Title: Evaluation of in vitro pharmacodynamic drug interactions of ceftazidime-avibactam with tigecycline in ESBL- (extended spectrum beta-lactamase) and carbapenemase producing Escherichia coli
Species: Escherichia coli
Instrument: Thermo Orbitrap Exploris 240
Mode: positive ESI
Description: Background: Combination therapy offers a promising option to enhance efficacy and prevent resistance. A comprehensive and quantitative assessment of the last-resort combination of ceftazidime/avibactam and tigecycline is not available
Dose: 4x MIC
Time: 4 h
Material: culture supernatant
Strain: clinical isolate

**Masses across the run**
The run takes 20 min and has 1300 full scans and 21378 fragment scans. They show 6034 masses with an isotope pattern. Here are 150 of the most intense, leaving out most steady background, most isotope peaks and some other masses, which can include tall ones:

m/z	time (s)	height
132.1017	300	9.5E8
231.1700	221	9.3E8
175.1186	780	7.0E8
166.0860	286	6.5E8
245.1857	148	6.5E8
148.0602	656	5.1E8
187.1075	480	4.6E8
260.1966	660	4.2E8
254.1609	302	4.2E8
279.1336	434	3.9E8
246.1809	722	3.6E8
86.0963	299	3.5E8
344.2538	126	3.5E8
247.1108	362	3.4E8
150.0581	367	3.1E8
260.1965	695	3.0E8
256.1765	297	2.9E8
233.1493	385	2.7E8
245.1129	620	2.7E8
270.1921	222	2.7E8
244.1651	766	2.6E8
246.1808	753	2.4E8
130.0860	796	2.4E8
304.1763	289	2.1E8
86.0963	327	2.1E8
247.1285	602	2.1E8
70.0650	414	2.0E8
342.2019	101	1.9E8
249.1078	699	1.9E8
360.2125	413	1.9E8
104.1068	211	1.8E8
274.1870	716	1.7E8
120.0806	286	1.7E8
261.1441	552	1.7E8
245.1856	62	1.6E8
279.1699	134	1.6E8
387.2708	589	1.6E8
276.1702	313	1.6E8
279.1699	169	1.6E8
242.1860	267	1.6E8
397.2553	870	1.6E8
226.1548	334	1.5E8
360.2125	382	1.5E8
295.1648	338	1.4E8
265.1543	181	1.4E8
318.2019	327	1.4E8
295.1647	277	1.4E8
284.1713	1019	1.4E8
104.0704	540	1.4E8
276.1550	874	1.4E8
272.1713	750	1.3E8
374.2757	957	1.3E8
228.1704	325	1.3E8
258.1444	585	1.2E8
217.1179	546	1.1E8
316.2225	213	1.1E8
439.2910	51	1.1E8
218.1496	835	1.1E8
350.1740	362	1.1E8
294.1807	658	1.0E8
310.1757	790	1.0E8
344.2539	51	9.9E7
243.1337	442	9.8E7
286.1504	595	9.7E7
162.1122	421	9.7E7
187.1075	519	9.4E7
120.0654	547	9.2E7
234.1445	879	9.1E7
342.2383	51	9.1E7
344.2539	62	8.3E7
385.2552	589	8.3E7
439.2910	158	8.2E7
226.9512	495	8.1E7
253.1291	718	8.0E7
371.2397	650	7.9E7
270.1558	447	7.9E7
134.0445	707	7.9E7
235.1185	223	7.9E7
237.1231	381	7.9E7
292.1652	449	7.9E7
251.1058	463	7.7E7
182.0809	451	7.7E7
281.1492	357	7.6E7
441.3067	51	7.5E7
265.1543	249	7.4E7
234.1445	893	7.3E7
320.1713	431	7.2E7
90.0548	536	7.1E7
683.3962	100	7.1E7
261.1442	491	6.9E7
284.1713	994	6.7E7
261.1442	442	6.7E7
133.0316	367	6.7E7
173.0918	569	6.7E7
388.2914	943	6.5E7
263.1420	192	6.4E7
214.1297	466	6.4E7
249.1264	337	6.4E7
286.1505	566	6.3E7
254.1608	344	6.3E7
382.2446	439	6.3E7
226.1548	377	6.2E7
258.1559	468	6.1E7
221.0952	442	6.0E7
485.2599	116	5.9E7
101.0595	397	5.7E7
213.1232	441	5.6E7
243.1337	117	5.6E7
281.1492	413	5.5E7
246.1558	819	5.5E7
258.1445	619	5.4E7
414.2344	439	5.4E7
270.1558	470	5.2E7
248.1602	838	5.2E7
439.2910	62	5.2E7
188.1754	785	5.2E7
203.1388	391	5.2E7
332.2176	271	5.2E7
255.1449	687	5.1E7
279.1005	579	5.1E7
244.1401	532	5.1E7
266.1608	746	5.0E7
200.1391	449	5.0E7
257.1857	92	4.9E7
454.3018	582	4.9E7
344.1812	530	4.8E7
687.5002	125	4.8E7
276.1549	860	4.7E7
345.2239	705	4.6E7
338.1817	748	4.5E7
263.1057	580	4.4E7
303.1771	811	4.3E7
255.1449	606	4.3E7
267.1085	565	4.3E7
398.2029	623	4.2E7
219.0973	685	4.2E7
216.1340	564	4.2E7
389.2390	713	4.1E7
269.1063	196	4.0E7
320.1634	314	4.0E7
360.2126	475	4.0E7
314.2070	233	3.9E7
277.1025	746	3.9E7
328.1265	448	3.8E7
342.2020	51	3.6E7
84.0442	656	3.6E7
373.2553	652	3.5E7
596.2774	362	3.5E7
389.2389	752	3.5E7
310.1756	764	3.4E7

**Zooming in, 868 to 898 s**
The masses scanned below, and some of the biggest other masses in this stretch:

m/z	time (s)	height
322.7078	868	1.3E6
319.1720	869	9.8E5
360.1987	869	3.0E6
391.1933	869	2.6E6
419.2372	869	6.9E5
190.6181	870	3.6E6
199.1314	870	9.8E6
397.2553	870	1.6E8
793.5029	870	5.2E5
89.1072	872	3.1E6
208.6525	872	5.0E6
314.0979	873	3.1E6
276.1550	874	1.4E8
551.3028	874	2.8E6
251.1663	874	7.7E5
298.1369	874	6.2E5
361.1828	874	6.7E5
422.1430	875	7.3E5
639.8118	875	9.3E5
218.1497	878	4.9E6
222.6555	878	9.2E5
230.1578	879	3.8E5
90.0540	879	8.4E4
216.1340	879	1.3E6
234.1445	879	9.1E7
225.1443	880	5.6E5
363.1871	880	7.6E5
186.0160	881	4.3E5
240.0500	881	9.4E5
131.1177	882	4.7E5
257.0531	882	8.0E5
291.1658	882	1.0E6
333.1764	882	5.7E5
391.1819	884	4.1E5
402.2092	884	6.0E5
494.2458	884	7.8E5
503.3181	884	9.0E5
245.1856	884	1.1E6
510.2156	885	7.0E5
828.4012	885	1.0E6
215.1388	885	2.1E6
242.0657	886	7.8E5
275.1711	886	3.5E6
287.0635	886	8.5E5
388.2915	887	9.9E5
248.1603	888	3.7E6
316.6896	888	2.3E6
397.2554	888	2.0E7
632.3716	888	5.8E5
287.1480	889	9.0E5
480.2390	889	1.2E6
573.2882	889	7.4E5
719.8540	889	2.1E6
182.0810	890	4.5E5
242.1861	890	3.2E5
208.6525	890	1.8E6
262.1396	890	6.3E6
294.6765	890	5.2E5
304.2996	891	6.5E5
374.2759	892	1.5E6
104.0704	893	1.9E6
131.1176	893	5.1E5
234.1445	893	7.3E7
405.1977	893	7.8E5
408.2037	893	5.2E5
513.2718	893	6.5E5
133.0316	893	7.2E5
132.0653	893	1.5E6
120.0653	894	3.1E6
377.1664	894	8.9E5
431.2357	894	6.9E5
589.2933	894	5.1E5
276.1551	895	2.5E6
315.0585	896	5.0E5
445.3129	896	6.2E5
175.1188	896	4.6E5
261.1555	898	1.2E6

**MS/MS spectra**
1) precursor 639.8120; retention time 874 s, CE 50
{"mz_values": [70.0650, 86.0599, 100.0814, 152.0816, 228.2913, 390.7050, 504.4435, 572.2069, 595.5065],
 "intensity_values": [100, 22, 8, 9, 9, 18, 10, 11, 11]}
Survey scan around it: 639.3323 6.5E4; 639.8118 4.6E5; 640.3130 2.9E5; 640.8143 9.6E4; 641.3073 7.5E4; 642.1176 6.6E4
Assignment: By mass alone: 152.0816 C7H10N3O+, 86.0599 C4H8NO+, 70.0650 C4H8N+.

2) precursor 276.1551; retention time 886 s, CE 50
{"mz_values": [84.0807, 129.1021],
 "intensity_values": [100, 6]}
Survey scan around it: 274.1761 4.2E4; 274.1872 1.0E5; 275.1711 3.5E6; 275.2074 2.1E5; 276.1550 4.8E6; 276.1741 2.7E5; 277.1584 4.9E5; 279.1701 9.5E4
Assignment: [M+H]+ of C11H21N3O5; a weak lead is lysylglutamic acid, NCCCCC(N)C(=O)NC(CCC(=O)O)C(=O)O or something close to it. Estimated probability 0.54. Class: Carboxylic acids and derivatives.
Assigned peaks: 84.0807 = C5H10N+ | 129.1021 = C6H13N2O+

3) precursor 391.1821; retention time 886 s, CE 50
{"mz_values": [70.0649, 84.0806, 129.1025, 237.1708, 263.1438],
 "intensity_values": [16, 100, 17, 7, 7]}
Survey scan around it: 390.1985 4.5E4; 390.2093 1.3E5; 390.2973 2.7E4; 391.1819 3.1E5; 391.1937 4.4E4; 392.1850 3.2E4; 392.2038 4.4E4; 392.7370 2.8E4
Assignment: C15H27N4O8+; most likely C15H26N4O8 as [M+H]+. No structure assigned. Estimated probability 0.98.
Assigned peaks: 70.0649 = C4H8N+ | 84.0806 = C5H10N+ | 129.1025 = C6H13N2O+ | 237.1708 = C12H21N4O+
Candidates for C15H26N4O8 [M+H]+, with the chance of each: Lys-Asp-Glu, NCCCCC(N)C(=O)NC(CC(=O)O)C(=O)NC(CCC(=O)O)C(=O)O, p=14% | Lys-Glu-Asp, NCCCCC(N)C(=O)NC(CCC(=O)O)C(=O)NC(CC(=O)O)C(=O)O, p=6% | none of these, p=80%

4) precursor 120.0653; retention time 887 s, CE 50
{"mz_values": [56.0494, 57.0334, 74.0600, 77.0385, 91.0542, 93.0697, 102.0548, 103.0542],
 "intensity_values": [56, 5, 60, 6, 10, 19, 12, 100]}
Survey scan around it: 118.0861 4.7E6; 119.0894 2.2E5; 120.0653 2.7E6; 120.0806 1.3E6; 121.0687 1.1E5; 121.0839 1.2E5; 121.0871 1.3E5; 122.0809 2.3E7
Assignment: Composition C4H10NO3+; not identified further.

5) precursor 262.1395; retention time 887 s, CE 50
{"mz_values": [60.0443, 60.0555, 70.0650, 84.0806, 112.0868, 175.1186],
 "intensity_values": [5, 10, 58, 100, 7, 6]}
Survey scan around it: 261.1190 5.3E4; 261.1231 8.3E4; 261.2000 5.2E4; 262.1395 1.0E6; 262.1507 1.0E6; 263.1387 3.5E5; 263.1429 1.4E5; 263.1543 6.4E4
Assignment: [M+H]+ of C10H19N3O5; a weak lead is Alpha-Aspartyl-lysine, NCCCCC(NC(=O)C(N)CC(=O)O)C(=O)O or something close to it. Estimated probability 0.69. Class: Carboxylic acids and derivatives. The spectrum may be mixed.
Assigned peaks: 60.0443 = C2H6NO+ | 70.0650 = C4H8N+ | 84.0806 = C5H10N+ | 112.0868 = C5H10N3+

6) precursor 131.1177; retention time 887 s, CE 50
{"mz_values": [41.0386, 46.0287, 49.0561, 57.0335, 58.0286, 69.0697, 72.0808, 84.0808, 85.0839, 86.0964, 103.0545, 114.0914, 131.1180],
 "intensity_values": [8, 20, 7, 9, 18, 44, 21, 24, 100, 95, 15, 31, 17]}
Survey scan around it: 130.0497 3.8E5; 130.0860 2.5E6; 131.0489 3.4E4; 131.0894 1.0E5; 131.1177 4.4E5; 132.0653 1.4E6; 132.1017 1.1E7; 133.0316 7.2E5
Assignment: C6H15N2O+; most likely C6H14N2O as [M+H]+. No structure assigned. Estimated probability 0.96. Class: Carboxylic acids and derivatives.
Assigned peaks: 41.0386 = C3H5+ loss of C3H10N2O | 46.0287 = CH4NO+ loss of C5H11N | 57.0335 = C3H5O+ loss of C3H10N2 | 58.0286 = C2H4NO+ loss of C4H11N | 69.0697 = C5H9+ loss of CH6N2O | 72.0808 = C4H10N+ loss of C2H5NO | 84.0808 = C5H10N+ loss of CH5NO | 86.0964 = C5H12N+ loss of CH3NO | 114.0914 = C6H12NO+ loss of NH3 | 131.1180 = C6H15N2O+ precursor
Candidates for C6H14N2O [M+H]+, with the chance of each: N-(5-aminopentyl)formamide, NCCCCCNC=O, p=45% | none of these, p=55%

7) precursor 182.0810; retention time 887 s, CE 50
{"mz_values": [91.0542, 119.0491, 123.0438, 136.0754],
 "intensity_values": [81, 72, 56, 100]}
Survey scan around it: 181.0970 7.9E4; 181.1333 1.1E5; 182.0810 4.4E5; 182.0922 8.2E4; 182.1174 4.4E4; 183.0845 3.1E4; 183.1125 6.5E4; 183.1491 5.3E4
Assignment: [M+H]+ of C9H11NO3; a weak lead is Tyrosine, NC(Cc1ccc(O)cc1)C(=O)O or something close to it. Estimated probability 0.64. Class: Carboxylic acids and derivatives.
Assigned peaks: 91.0542 = C7H7+ loss of C2H5NO3 | 119.0491 = C8H7O+ loss of CH5NO2 | 123.0438 = C7H7O2+ loss of C2H5NO | 136.0754 = C8H10NO+ loss of CH2O2
Candidates for C9H11NO3 [M+H]+, with the chance of each: Tyrosine, NC(Cc1ccc(O)cc1)C(=O)O, p=43% | 3-Hydroxyphenylalanine, NC(Cc1cccc(O)c1)C(=O)O, p=5% | o-Tyrosine, NC(Cc1ccccc1O)C(=O)O, p=4% | none of these, p=48%

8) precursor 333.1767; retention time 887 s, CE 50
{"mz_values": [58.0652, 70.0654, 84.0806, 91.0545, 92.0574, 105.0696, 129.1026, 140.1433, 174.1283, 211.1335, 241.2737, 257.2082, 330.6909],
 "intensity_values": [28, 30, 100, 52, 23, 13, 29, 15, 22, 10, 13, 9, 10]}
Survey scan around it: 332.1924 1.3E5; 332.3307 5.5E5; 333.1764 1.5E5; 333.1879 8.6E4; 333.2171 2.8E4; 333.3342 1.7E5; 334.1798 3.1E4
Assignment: C13H25N4O6+; most likely C13H24N4O6 as [M+H]+. No structure assigned. Estimated probability 0.81. The spectrum may be mixed.
Assigned peaks: 58.0652 = C3H8N+ | 70.0654 = C4H8N+ | 84.0806 = C5H10N+ | 91.0545 = C7H7+ | 105.0696 = C8H9+ | 129.1026 = C6H13N2O+ | 140.1433 = C9H18N+ | 174.1283 = C12H16N+

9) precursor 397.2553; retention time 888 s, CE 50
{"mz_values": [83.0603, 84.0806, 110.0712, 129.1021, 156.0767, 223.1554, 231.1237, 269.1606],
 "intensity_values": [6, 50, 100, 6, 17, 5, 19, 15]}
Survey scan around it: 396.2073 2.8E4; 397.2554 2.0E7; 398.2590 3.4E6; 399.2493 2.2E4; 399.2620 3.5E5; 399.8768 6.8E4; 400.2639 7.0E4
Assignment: [M+H]+ of C18H32N6O4; a weak lead is CC(C)CC(NC(=O)C(Cc1cnc[nH]1)NC(=O)C(N)CCCCN)C(=O)O or something close to it. Estimated probability 0.53.
Assigned peaks: 83.0603 = C4H7N2+ | 84.0806 = C5H10N+ | 110.0712 = C5H8N3+ | 129.1021 = C6H13N2O+ | 156.0767 = C6H10N3O2+ | 223.1554 = C11H19N4O+ | 269.1606 = C12H21N4O3+

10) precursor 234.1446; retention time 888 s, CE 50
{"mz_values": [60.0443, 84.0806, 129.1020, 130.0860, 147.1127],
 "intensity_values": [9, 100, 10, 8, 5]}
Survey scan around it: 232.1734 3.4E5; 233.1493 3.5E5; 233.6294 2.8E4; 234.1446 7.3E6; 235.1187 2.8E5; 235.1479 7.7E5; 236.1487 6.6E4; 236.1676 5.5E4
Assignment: [M+H]+ of C9H19N3O4; probably Seryl-lysine, NCCCCC(NC(=O)C(N)CO)C(=O)O or a near isomer. Estimated probability 0.77. Class: Carboxylic acids and derivatives.
Assigned peaks: 60.0443 = C2H6NO+ | 84.0806 = C5H10N+ | 129.1020 = C6H13N2O+ | 130.0860 = C6H12NO2+ | 147.1127 = C6H15N2O2+ loss of C3H5NO2

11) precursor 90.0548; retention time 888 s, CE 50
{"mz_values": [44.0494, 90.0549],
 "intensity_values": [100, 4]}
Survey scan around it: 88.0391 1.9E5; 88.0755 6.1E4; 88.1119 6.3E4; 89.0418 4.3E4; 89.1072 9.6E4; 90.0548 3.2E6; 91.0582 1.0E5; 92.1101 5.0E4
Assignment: Tentatively Alanine, CC(N)C(=O)O (C3H7NO2, [M+H]+). Estimated probability 0.51. Class: Carboxylic acids and derivatives.
Assigned peaks: 44.0494 = C2H6N+ loss of CH2O2 | 90.0549 = C3H8NO2+ precursor
Candidates for C3H7NO2 [M+H]+, with the chance of each: Alanine, CC(N)C(=O)O, p=51% | Sarcosine, CNCC(=O)O, p=13% | none of these, p=36%

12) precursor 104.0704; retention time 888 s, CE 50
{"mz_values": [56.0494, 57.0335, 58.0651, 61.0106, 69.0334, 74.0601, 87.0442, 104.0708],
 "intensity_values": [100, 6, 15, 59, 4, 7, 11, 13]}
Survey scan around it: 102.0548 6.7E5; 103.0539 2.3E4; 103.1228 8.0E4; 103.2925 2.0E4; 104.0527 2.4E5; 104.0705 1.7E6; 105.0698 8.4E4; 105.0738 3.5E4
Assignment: C4H10NO2+; most likely C4H9NO2 as [M+H]+. No structure assigned. Estimated probability 0.86.
Assigned peaks: 56.0494 = C3H6N+ loss of CH4O2 | 57.0335 = C3H5O+ loss of CH5NO | 58.0651 = C3H8N+ loss of CH2O2 | 69.0334 = C4H5O+ loss of H2O + NH3 | 74.0601 = C3H8NO+ loss of CH2O | 87.0442 = C4H7O2+ loss of NH3 | 104.0708 = C4H10NO2+ precursor
Candidates for C4H9NO2 [M+H]+, with the chance of each: (3-aminooxetan-3-yl)methanol, NC1(CO)COC1, p=11% | none of these, p=89%

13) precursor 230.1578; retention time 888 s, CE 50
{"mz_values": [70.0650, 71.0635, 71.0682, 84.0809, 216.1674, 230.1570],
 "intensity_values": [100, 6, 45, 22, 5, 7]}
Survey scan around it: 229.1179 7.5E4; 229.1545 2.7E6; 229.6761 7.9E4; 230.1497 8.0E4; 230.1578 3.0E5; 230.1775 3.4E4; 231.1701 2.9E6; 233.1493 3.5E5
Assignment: Composition C11H21N2O3+; not identified further. The selected precursor is its M+1 isotope peak. Estimated probability 0.93.

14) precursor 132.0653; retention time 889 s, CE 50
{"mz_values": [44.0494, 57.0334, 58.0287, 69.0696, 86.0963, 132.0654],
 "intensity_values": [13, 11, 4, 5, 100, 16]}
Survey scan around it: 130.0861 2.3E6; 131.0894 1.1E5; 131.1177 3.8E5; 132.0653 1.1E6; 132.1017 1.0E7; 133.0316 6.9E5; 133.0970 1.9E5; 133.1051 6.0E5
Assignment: Composition C5H10NO3+; not identified further. Much of the strong signal is not assigned to this ion. The spectrum may be mixed.

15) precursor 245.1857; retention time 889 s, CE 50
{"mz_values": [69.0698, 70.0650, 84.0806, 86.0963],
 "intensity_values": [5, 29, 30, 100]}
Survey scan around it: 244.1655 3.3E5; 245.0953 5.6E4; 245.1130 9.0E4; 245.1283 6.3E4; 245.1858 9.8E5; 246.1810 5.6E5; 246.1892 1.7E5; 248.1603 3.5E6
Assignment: [M+H]+ of C12H24N2O3; a weak lead is H-Leu-Ile-OH, CCC(C)C(NC(=O)C(N)CC(C)C)C(=O)O or something close to it. Estimated probability 0.56. Class: Carboxylic acids and derivatives.
Assigned peaks: 69.0698 = C5H9+ | 70.0650 = C4H8N+ | 84.0806 = C5H10N+ | 86.0963 = C5H12N+

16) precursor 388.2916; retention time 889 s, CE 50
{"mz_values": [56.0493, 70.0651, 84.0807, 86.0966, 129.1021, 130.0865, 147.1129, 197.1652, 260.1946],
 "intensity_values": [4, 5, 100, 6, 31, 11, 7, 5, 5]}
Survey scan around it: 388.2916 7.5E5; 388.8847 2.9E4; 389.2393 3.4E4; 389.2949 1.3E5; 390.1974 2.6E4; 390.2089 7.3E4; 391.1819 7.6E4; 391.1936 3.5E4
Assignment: C18H38N5O4+; most likely C18H37N5O4 as [M+H]+. No structure assigned. Estimated probability 0.99.
Assigned peaks: 56.0493 = C3H6N+ | 70.0651 = C4H8N+ | 84.0807 = C5H10N+ | 86.0966 = C5H12N+ | 129.1021 = C6H13N2O+ | 130.0865 = C6H12NO2+ | 147.1129 = C6H15N2O2+ | 197.1652 = C11H21N2O+
Candidates for C18H37N5O4 [M+H]+, with the chance of each: lysylleucyllysine, CC(C)CC(NC(=O)C(N)CCCCN)C(=O)NC(CCCCN)C(=O)O, p=13% | leucyllysyllysine, CC(C)CC(N)C(=O)NC(CCCCN)C(=O)NC(CCCCN)C(=O)O, p=4% | lysylisoleucyllysine, CCC(C)C(NC(=O)C(N)CCCCN)C(=O)NC(CCCCN)C(=O)O, p=4% | none of these, p=79%

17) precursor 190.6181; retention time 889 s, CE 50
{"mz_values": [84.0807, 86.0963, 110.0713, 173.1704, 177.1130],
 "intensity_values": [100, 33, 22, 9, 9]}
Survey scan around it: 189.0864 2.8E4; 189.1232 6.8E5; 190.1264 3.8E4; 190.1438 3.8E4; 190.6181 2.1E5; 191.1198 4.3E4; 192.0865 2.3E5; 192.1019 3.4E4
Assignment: Unassigned.

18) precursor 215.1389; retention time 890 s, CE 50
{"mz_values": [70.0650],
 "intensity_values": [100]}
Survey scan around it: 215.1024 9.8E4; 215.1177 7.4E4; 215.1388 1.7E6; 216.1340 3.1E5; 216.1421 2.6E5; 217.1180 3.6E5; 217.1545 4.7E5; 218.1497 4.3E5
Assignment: [M+H]+ of C10H18N2O3; probably H-Pro-Val-OH, CC(C)C(NC(=O)C1CCCN1)C(=O)O or a near isomer. Estimated probability 0.78. Class: Carboxylic acids and derivatives.
Assigned peaks: 70.0650 = C4H8N+

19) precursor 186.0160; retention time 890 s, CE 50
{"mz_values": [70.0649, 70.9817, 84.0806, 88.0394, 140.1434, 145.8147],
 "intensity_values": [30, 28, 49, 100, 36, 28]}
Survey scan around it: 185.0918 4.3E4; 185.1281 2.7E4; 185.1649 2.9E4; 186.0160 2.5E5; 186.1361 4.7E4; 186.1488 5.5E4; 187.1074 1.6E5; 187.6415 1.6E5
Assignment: Composition C3H9NO6P+; not identified further. This scan alone may not settle the call. Much of the strong signal is not assigned to this ion.

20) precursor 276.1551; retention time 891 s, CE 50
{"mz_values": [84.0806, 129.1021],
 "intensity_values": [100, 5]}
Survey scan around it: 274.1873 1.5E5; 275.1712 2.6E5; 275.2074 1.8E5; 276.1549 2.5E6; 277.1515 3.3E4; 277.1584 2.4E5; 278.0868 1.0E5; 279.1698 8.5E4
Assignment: [M+H]+ of C11H21N3O5; a weak lead is lysylglutamic acid, NCCCCC(N)C(=O)NC(CCC(=O)O)C(=O)O or something close to it. Estimated probability 0.54.
Assigned peaks: 84.0806 = C5H10N+ | 129.1021 = C6H13N2O+

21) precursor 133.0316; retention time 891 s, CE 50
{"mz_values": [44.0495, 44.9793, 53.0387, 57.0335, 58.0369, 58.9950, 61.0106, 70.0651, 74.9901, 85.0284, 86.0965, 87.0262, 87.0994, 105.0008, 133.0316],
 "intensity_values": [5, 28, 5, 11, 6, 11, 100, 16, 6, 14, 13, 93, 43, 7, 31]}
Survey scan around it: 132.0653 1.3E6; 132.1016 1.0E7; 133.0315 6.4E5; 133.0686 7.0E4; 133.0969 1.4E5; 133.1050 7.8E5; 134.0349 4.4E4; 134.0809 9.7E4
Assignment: Neutral losses: CH2O2 to 87.0262. By mass alone: 85.0284 C4H5O2+, 57.0335 C3H5O+, 53.0387 C4H5+. The spectrum may be mixed.

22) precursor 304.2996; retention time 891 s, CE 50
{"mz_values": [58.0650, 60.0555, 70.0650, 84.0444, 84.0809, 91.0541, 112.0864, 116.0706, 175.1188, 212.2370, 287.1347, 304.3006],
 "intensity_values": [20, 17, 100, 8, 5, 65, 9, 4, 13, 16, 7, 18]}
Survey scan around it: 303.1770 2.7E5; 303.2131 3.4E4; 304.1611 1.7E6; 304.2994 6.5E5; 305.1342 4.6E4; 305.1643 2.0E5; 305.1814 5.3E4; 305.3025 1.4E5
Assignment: [M]+ of C21H38N; a weak lead is Benzododecinium, CCCCCCCCCCCC[N+](C)(C)Cc1ccccc1 or something close to it. This spectrum alone may not be enough to confirm it. Estimated probability 0.50. The spectrum may be mixed.
Assigned peaks: 58.0650 = C3H8N+ | 70.0650 = C4H8N+ | 84.0809 = C5H10N+ | 91.0541 = C7H7+ | 212.2370 = C14H30N+ loss of C7H8 | 304.3006 = C21H38N+ precursor

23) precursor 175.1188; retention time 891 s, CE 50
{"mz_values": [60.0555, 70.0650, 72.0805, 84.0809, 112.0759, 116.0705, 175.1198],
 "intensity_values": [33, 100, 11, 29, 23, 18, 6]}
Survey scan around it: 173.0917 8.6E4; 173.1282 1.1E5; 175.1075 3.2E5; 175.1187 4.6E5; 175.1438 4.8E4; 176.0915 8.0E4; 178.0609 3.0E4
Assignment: Likely Arginine, NC(N)=NCCCC(N)C(=O)O (C6H14N4O2, [M+H]+). Estimated probability 0.78.
Assigned peaks: 70.0650 = C4H8N+ | 72.0805 = C4H10N+ | 84.0809 = C5H10N+ loss of CH5N3O2 | 116.0705 = C5H10NO2+ (piece *CCCC(N)C(=O)O) | 175.1198 = C6H15N4O2+ precursor
Candidates for C6H14N4O2 [M+H]+, with the chance of each: Arginine, NC(N)=NCCCC(N)C(=O)O, p=78% | none of these, p=22%

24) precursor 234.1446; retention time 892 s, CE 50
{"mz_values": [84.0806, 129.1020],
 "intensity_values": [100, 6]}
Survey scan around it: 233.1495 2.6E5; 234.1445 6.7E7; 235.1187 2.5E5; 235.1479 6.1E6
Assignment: [M+H]+ of C9H19N3O4; probably Seryl-lysine, NCCCCC(NC(=O)C(N)CO)C(=O)O or a near isomer. Estimated probability 0.76. Class: Carboxylic acids and derivatives.
Assigned peaks: 84.0806 = C5H10N+ | 129.1020 = C6H13N2O+

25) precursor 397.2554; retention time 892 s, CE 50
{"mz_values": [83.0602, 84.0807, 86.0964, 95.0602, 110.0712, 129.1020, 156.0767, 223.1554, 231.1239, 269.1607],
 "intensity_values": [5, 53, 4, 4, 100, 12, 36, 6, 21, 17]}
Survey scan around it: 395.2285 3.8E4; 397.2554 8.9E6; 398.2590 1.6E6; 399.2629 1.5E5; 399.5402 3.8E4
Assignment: [M+H]+ of C18H32N6O4; a weak lead is CC(C)CC(NC(=O)C(Cc1cnc[nH]1)NC(=O)C(N)CCCCN)C(=O)O or something close to it. Estimated probability 0.53. Class: Polypeptides.
Assigned peaks: 83.0602 = C4H7N2+ | 84.0807 = C5H10N+ | 86.0964 = C5H12N+ | 95.0602 = C5H7N2+ | 110.0712 = C5H8N3+ | 129.1020 = C6H13N2O+ | 156.0767 = C6H10N3O2+ | 223.1554 = C11H19N4O+ | 269.1607 = C12H21N4O3+

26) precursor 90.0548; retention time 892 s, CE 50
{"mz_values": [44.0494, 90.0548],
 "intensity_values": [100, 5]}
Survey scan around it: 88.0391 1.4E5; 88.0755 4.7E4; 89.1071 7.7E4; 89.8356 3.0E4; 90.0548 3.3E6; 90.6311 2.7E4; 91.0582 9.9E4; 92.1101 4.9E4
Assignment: Tentatively Alanine, CC(N)C(=O)O (C3H7NO2, [M+H]+). Estimated probability 0.51. Class: Carboxylic acids and derivatives.
Assigned peaks: 44.0494 = C2H6N+ loss of CH2O2 | 90.0548 = C3H8NO2+ precursor
Candidates for C3H7NO2 [M+H]+, with the chance of each: Alanine, CC(N)C(=O)O, p=51% | Sarcosine, CNCC(=O)O, p=13% | none of these, p=36%

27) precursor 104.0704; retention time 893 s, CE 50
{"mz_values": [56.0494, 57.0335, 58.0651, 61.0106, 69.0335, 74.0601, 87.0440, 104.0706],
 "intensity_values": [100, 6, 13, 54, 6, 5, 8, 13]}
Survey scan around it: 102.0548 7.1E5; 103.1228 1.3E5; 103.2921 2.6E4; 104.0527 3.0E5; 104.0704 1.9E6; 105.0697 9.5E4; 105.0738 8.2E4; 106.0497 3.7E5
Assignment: C4H10NO2+; most likely C4H9NO2 as [M+H]+. No structure assigned. Estimated probability 0.86.
Assigned peaks: 56.0494 = C3H6N+ loss of CH4O2 | 57.0335 = C3H5O+ loss of CH5NO | 58.0651 = C3H8N+ loss of CH2O2 | 69.0335 = C4H5O+ loss of H2O + NH3 | 74.0601 = C3H8NO+ loss of CH2O | 87.0440 = C4H7O2+ loss of NH3 | 104.0706 = C4H10NO2+ precursor
Candidates for C4H9NO2 [M+H]+, with the chance of each: (3-aminooxetan-3-yl)methanol, NC1(CO)COC1, p=11% | none of these, p=89%

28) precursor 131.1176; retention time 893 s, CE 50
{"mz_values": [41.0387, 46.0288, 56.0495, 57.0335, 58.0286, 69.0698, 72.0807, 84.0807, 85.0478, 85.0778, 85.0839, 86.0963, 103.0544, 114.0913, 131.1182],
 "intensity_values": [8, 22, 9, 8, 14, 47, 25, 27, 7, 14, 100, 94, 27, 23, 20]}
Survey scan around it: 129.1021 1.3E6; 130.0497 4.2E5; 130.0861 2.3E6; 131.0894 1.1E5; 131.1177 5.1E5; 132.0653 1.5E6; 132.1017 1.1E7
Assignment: C6H15N2O+; most likely C6H14N2O as [M+H]+. No structure assigned. Estimated probability 0.96. Class: Carboxylic acids and derivatives.
Assigned peaks: 41.0387 = C3H5+ loss of C3H10N2O | 46.0288 = CH4NO+ loss of C5H11N | 56.0495 = C3H6N+ loss of C3H9NO | 57.0335 = C3H5O+ loss of C3H10N2 | 58.0286 = C2H4NO+ loss of C4H11N | 69.0698 = C5H9+ loss of CH6N2O | 72.0807 = C4H10N+ loss of C2H5NO | 84.0807 = C5H10N+ loss of CH5NO | 86.0963 = C5H12N+ loss of CH3NO | 114.0913 = C6H12NO+ loss of NH3 | 131.1182 = C6H15N2O+ precursor
Candidates for C6H14N2O [M+H]+, with the chance of each: N-(5-aminopentyl)formamide, NCCCCCNC=O, p=45% | none of these, p=55%

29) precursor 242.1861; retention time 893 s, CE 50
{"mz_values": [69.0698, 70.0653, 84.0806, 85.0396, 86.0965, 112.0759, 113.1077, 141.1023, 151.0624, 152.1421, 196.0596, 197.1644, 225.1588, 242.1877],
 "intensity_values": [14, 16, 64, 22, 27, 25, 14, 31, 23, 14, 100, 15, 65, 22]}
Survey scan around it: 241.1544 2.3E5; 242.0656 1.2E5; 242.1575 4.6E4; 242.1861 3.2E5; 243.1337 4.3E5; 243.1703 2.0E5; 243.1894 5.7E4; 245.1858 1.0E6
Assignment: C12H24N3O2+; most likely C12H23N3O2 as [M+H]+. No structure assigned. Estimated probability 0.71.
Assigned peaks: 69.0698 = C5H9+ | 70.0653 = C4H8N+ | 84.0806 = C5H10N+ | 85.0396 = C3H5N2O+ | 86.0965 = C5H12N+ | 112.0759 = C6H10NO+ | 113.1077 = C6H13N2+ | 141.1023 = C7H13N2O+ | 197.1644 = C11H21N2O+ loss of CH3NO | 225.1588 = C12H21N2O2+ loss of NH3 | 242.1877 = C12H24N3O2+ precursor
Candidates for C12H23N3O2 [M+H]+, with the chance of each: 3-(4-aminobutyl)-6-(2-methylpropyl)piperazine-2,5-dione, CC(C)CC1NC(=O)C(CCCCN)NC1=O, p=34% | 3-(4-aminobutyl)-6-[(2S)-butan-2-yl]piperazine-2,5-dione, CCC(C)C1NC(=O)C(CCCCN)NC1=O (in silico), p=12% | none of these, p=54%

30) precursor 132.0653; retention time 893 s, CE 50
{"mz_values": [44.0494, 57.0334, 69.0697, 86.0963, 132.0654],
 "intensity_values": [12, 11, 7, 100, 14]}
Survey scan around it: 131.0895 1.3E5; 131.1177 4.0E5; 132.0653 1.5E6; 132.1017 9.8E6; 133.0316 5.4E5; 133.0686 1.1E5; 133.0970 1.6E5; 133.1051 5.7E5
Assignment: Composition C5H10NO3+; not identified further. Much of the strong signal is not assigned to this ion. The spectrum may be mixed.

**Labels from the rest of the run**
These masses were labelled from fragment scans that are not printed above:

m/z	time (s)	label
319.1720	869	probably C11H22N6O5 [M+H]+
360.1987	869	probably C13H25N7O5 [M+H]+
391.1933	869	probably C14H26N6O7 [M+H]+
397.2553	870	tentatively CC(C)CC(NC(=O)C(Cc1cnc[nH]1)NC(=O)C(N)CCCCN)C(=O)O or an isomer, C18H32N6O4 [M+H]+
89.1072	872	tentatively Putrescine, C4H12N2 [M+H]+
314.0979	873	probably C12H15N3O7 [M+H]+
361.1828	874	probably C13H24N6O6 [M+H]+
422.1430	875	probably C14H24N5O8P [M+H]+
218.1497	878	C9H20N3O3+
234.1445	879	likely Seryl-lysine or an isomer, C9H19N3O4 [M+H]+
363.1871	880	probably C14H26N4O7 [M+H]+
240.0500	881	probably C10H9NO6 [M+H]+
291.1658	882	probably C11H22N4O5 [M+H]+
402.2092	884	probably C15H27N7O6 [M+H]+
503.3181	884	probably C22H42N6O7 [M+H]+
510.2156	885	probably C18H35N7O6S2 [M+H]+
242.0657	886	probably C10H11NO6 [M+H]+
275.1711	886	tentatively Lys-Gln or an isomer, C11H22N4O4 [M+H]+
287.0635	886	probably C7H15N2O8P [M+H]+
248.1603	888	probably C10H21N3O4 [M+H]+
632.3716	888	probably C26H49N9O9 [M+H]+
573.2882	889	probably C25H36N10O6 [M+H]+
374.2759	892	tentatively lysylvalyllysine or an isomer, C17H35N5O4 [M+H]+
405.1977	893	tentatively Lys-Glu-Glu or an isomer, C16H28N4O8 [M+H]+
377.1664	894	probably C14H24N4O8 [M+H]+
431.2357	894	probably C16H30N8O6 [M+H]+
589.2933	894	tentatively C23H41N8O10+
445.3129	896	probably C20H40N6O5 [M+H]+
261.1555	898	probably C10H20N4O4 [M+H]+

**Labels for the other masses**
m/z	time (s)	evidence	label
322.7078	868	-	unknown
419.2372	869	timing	probably [M+Na]+ of the molecule that gives 397.2553 (C18H32N6O4)
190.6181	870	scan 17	unknown
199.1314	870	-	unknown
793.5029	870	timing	probably [2M+H]+ of the molecule that gives 397.2553 (C18H32N6O4)
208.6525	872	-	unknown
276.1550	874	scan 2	tentatively lysylglutamic acid or an isomer, C11H21N3O5 [M+H]+
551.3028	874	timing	probably [2M+H]+ of the molecule that gives 276.1550 (tentatively lysylglutamic acid or an isomer)
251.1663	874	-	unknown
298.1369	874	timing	probably [M+Na]+ of the molecule that gives 276.1550 (tentatively lysylglutamic acid or an isomer)
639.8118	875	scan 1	unknown
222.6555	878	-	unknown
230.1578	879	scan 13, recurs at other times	perhaps an isotope peak of C11H21N2O3+ (perhaps background, or a peak's tail)
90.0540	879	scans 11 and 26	tentatively Alanine, C3H7NO2 [M+H]+
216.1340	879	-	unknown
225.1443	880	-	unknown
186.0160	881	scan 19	probably C3H9NO6P+ (the spectrum may be mixed)
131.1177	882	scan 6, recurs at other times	probably C6H14N2O [M+H]+ (perhaps background, or a peak's tail)
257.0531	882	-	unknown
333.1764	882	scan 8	probably C13H24N4O6 [M+H]+ (the spectrum may be mixed)
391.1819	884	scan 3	probably C15H26N4O8 [M+H]+
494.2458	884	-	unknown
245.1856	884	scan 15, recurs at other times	tentatively H-Leu-Ile-OH or an isomer, C12H24N2O3 [M+H]+ (perhaps background, or a peak's tail)
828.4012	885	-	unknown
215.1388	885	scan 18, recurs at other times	likely H-Pro-Val-OH or an isomer, C10H18N2O3 [M+H]+ (perhaps background, or a peak's tail)
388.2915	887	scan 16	probably C18H37N5O4 [M+H]+
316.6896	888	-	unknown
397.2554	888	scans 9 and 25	tentatively CC(C)CC(NC(=O)C(Cc1cnc[nH]1)NC(=O)C(N)CCCCN)C(=O)O or an isomer, C18H32N6O4 [M+H]+
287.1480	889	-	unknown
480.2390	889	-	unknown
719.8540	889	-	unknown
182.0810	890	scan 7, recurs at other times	tentatively Tyrosine or an isomer, C9H11NO3 [M+H]+ (perhaps background, or a peak's tail)
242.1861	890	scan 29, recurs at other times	probably C12H23N3O2 [M+H]+ (perhaps background, or a peak's tail)
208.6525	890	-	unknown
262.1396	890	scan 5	tentatively Alpha-Aspartyl-lysine or an isomer, C10H19N3O5 [M+H]+ (the spectrum may be mixed)
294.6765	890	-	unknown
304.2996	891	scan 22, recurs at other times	tentatively Benzododecinium or an isomer, C21H38N [M]+ (the spectrum may be mixed), usually a lab contaminant (perhaps background, or a peak's tail)
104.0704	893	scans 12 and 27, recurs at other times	probably C4H9NO2 [M+H]+ (perhaps background, or a peak's tail)
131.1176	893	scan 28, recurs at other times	probably C6H14N2O [M+H]+ (perhaps background, or a peak's tail)
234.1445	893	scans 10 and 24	likely Seryl-lysine or an isomer, C9H19N3O4 [M+H]+
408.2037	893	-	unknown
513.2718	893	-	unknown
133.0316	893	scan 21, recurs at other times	unknown (perhaps background, or a peak's tail)
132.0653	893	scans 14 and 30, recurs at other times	probably C5H10NO3+ (the spectrum may be mixed) (perhaps background, or a peak's tail)
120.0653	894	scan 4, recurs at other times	probably C4H10NO3+ (perhaps background, or a peak's tail)
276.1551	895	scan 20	tentatively lysylglutamic acid or an isomer, C11H21N3O5 [M+H]+
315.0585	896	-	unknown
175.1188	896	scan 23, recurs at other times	likely Arginine, C6H14N4O2 [M+H]+ (perhaps background, or a peak's tail)

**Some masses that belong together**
- At 870 s, 3 masses probably come from one molecule, tentatively CC(C)CC(NC(=O)C(Cc1cnc[nH]1)NC(=O)C(N)CCCCN)C(=O)O or an isomer (C18H32N6O4): 397.2553 [M+H]+, 419.2372 [M+Na]+ and 793.5029 [2M+H]+.
- At 874 s, 3 masses probably come from one molecule, tentatively lysylglutamic acid or an isomer (C11H21N3O5): 276.1550 [M+H]+, 298.1369 [M+Na]+ and 551.3028 [2M+H]+.